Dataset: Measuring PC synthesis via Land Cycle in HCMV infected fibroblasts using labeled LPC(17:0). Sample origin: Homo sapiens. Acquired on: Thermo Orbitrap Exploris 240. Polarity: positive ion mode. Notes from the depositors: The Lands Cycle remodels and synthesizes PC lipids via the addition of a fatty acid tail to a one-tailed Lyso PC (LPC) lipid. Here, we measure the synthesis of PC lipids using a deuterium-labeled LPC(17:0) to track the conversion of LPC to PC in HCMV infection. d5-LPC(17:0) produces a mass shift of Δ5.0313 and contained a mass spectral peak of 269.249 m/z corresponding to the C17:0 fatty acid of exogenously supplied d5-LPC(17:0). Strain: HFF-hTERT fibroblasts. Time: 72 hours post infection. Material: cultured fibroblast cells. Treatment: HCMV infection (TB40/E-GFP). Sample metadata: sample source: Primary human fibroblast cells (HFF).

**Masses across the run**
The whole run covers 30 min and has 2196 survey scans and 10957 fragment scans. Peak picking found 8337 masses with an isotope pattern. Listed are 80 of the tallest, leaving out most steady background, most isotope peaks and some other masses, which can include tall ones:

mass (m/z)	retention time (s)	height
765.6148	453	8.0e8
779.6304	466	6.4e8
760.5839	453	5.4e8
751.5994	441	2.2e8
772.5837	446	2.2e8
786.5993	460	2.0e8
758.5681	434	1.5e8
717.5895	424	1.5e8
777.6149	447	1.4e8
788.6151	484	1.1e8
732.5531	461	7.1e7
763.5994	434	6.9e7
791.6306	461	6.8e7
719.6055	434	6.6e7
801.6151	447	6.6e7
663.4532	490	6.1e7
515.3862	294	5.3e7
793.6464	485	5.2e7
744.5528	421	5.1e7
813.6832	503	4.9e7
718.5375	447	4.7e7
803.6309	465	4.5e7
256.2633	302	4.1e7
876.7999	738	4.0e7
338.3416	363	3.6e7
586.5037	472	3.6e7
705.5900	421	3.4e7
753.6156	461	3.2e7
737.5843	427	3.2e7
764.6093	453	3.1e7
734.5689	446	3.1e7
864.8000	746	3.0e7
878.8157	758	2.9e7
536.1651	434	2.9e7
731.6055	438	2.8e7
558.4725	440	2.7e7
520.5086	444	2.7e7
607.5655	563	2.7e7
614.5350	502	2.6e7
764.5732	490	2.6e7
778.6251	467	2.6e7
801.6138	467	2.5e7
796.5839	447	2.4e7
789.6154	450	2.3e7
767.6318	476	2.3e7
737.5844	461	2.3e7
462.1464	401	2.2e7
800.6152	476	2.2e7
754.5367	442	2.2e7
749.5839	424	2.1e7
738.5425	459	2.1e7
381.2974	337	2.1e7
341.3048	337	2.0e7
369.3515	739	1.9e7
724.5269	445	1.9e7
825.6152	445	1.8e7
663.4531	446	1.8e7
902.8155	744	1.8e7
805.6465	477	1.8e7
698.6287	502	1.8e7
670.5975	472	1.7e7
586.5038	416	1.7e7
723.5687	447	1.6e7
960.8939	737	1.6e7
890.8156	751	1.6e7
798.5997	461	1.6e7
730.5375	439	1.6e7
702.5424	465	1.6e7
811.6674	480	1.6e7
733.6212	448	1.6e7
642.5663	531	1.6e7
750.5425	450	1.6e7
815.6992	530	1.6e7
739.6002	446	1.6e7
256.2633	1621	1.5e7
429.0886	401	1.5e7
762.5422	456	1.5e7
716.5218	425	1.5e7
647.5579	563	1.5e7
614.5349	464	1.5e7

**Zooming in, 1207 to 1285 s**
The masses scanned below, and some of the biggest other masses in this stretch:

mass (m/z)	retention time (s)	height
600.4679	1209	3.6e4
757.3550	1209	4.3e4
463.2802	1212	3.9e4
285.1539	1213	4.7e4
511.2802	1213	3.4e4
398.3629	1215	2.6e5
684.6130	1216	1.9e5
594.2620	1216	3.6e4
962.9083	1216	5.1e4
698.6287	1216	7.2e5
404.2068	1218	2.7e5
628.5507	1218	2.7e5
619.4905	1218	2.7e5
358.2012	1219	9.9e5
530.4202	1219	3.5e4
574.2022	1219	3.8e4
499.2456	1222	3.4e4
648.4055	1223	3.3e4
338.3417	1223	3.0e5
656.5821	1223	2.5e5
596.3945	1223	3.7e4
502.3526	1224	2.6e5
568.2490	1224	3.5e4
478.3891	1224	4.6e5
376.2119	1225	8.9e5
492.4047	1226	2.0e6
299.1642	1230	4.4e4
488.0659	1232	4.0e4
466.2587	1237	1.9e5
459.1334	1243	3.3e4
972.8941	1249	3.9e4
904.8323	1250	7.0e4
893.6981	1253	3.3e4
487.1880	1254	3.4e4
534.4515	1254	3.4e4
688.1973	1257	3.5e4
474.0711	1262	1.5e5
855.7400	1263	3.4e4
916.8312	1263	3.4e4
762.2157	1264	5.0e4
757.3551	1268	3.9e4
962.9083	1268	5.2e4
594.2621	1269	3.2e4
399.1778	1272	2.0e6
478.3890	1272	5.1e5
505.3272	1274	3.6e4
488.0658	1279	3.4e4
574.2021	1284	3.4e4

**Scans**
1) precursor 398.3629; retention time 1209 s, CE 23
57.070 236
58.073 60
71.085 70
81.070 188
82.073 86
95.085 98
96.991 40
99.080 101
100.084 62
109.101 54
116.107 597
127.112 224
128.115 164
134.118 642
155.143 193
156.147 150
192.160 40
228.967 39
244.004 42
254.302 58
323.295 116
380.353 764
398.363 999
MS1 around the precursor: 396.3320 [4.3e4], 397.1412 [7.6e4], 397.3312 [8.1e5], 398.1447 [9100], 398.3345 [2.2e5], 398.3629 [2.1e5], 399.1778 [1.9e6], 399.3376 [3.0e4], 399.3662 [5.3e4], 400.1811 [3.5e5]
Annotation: A weak lead: FA 18:1 amide of diisopropanolamine, C24H47NO3, [M+H]+. The spectrum may be mixed.
Peak assignments: 57.070 C4H9+; 71.085 C5H11+; 81.070 C6H9+; 95.085 C7H11+; 99.080 C6H11O+; 109.101 C8H13+; 116.107 C6H14NO+; 127.112 C8H15O+; 134.118 C6H16NO2+; 155.143 C10H19O+; 192.160 C9H22NO3+; 323.295 C21H39O2+ (C3H9NO lost); 380.353 C24H46NO2+ (H2O lost); 398.363 C24H48NO3+ (precursor)

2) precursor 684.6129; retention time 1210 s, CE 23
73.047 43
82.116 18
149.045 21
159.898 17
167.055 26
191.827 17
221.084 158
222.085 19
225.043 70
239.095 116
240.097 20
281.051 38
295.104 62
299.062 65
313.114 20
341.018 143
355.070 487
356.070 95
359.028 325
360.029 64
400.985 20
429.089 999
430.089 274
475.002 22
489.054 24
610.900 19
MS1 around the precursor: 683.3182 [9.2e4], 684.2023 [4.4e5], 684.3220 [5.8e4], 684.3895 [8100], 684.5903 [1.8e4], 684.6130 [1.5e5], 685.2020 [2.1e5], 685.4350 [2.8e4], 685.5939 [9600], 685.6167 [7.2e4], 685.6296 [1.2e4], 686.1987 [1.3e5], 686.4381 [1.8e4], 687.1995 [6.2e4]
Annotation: Reads as siloxane background ion. The spectrum may be mixed.

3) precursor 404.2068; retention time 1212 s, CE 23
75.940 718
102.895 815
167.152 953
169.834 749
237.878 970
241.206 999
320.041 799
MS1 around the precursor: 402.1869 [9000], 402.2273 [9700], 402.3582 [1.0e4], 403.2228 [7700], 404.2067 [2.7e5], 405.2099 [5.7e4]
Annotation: Tentative composition C22H30NO6+. This scan alone may not settle the call. Much of the strong signal is not assigned to this ion.

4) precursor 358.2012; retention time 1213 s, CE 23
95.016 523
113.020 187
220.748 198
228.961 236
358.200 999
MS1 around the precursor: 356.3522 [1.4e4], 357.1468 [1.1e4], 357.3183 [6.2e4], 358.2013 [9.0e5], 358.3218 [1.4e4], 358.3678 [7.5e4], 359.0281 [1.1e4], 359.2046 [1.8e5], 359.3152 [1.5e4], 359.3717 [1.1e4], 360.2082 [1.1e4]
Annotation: Composition C21H28NO4+; not identified further. This scan alone may not settle the call.

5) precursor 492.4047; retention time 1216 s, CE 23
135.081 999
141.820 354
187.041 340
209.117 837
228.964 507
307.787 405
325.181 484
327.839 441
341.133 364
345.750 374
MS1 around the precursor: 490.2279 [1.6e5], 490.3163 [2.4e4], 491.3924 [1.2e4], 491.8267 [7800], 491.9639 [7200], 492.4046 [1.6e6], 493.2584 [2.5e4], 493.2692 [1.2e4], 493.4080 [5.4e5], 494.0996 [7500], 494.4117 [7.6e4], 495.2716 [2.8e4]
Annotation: Tentative composition C30H54NO4+. This scan alone may not settle the call.

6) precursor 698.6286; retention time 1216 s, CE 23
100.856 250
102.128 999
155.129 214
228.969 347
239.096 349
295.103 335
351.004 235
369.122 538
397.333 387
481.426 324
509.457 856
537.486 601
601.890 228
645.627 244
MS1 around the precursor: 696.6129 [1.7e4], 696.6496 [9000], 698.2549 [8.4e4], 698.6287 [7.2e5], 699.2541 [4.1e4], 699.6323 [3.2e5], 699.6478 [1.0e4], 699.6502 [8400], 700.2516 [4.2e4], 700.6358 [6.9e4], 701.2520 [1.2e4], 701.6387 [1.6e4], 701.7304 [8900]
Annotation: Composition C42H84NO6+; not identified further.

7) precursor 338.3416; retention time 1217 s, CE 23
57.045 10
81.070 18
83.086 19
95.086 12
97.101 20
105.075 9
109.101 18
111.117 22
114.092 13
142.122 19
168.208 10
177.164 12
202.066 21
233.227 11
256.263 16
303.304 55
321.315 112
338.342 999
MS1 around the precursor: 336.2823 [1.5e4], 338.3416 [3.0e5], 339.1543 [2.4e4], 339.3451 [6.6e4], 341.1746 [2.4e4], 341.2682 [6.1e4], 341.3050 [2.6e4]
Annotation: A weak lead: FA 22:1 amide, C22H43NO, [M+H]+.
Peak assignments: 81.070 C6H9+; 83.086 C6H11+; 95.086 C7H11+; 97.101 C7H13+; 109.101 C8H13+; 111.117 C8H15+; 114.092 C6H12NO+; 142.122 C8H16NO+ (C14H28 lost); 177.164 C13H21+; 256.263 C16H34NO+ (C6H10 lost); 303.304 C22H39+ (H2O + NH3 lost); 321.315 C22H41O+ (NH3 lost); 338.342 C22H44NO+ (precursor)

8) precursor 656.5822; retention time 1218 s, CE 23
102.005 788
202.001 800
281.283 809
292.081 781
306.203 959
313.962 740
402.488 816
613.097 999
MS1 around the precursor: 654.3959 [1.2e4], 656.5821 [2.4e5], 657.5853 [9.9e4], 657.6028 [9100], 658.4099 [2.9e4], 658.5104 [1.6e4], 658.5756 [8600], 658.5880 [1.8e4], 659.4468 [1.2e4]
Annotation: Tentative composition C39H78NO6+. This scan alone may not settle the call.

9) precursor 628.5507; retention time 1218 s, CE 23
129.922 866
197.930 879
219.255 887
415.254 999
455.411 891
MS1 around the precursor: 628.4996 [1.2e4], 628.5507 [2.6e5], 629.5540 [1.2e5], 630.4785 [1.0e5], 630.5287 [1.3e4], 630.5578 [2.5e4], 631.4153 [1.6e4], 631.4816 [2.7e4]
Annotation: Tentative composition C37H74NO6+. This scan alone may not settle the call. Much of the strong signal is not assigned to this ion.

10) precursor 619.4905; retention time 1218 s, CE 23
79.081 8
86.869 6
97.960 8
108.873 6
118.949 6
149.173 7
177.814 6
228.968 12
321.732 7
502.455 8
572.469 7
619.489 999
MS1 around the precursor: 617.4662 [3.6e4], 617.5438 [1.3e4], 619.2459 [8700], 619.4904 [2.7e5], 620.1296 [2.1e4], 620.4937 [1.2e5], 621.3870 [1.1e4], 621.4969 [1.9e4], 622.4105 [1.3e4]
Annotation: Composition C36H68NaO6+; not identified further. Another ion of the same compound would help confirm this.

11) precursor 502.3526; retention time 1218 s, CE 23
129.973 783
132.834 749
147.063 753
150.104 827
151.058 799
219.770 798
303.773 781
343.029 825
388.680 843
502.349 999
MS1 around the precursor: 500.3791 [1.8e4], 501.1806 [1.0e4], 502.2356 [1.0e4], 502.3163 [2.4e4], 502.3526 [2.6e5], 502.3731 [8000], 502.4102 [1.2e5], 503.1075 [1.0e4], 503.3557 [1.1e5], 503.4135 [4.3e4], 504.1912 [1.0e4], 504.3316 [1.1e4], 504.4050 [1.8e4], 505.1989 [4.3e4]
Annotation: Reads as siloxane background ion. This scan alone may not settle the call.

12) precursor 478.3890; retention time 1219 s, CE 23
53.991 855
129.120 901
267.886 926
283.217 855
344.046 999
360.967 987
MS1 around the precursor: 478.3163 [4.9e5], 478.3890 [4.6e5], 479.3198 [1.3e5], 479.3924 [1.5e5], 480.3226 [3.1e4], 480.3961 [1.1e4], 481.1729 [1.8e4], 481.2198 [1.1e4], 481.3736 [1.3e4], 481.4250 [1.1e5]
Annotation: Tentative composition C29H52NO4+. This scan alone may not settle the call. Much of the strong signal is not assigned to this ion. The spectrum may be mixed.

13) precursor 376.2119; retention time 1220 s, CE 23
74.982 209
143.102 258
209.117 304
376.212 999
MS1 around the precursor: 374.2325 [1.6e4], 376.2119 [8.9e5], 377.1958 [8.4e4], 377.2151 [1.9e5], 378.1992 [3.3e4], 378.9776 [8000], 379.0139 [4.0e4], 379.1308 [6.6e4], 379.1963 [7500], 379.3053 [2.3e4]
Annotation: Tentative composition C21H30NO5+. This scan alone may not settle the call.

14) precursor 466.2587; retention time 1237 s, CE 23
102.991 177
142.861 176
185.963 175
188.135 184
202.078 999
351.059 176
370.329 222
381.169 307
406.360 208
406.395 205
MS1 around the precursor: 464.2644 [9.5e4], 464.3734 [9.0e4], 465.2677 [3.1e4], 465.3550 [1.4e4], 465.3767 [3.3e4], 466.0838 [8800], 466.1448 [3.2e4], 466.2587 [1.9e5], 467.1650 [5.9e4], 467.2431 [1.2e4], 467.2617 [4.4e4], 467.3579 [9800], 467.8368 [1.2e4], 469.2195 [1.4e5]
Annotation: Tentative formulas, best first: C28H36NO5+ 0.12.

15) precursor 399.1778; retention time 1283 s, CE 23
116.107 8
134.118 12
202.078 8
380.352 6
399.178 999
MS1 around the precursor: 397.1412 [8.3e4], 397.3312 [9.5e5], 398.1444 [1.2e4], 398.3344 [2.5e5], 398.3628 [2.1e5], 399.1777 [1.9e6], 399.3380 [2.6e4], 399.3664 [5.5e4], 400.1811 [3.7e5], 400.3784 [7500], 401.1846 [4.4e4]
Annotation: Tentative composition C21H28NaO6+. Another ion of the same compound would help confirm this.

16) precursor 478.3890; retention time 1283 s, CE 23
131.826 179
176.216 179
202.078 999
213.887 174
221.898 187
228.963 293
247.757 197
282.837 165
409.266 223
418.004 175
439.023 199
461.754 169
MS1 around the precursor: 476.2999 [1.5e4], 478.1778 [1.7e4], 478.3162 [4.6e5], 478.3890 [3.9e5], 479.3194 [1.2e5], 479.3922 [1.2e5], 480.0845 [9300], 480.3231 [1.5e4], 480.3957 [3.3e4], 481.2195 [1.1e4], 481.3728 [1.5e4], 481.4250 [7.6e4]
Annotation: Tentative composition C29H52NO4+. This scan alone may not settle the call. Much of the strong signal is not assigned to this ion. The spectrum may be mixed.

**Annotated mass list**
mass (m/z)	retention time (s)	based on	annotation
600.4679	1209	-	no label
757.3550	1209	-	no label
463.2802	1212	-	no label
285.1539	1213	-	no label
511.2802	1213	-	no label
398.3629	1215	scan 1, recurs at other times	tentatively FA 18:1 amide of diisopropanolamine, C24H47NO3 [M+H]+ (the spectrum may be mixed), usually a lab contaminant (perhaps background, or a peak's tail)
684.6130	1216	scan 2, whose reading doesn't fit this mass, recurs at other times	no label (perhaps background, or a peak's tail)
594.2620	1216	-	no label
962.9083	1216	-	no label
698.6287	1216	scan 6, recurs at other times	probably C42H84NO6+ (perhaps background, or a peak's tail)
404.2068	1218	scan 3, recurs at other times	tentatively C22H30NO6+ (the spectrum may be mixed) (perhaps background, or a peak's tail)
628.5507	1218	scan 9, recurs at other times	tentatively C37H74NO6+ (the spectrum may be mixed) (perhaps background, or a peak's tail)
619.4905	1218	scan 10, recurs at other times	probably C36H68NaO6+ (perhaps background, or a peak's tail)
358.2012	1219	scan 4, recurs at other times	probably C21H28NO4+ (perhaps background, or a peak's tail)
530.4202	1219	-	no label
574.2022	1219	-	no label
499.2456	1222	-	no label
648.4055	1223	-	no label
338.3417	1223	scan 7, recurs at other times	tentatively FA 22:1 amide, C22H43NO [M+H]+, usually a lab contaminant (perhaps background, or a peak's tail)
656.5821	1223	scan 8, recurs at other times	tentatively C39H78NO6+ (perhaps background, or a peak's tail)
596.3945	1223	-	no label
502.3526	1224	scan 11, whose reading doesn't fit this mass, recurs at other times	no label (perhaps background, or a peak's tail)
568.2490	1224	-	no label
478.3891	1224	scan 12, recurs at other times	tentatively C29H52NO4+ (the spectrum may be mixed) (perhaps background, or a peak's tail)
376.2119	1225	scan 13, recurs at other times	tentatively C21H30NO5+ (perhaps background, or a peak's tail)
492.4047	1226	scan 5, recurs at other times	tentatively C30H54NO4+ (perhaps background, or a peak's tail)
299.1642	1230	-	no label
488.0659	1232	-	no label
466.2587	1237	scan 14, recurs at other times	no label (perhaps background, or a peak's tail)
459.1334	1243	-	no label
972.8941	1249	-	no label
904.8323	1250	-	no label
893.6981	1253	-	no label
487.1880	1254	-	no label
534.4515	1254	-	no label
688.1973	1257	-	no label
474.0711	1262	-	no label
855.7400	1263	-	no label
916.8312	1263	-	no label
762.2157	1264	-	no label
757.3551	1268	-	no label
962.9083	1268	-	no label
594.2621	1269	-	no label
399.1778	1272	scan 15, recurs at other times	tentatively C21H28NaO6+ (perhaps background, or a peak's tail)
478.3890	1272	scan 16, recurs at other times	tentatively C29H52NO4+ (the spectrum may be mixed) (perhaps background, or a peak's tail)
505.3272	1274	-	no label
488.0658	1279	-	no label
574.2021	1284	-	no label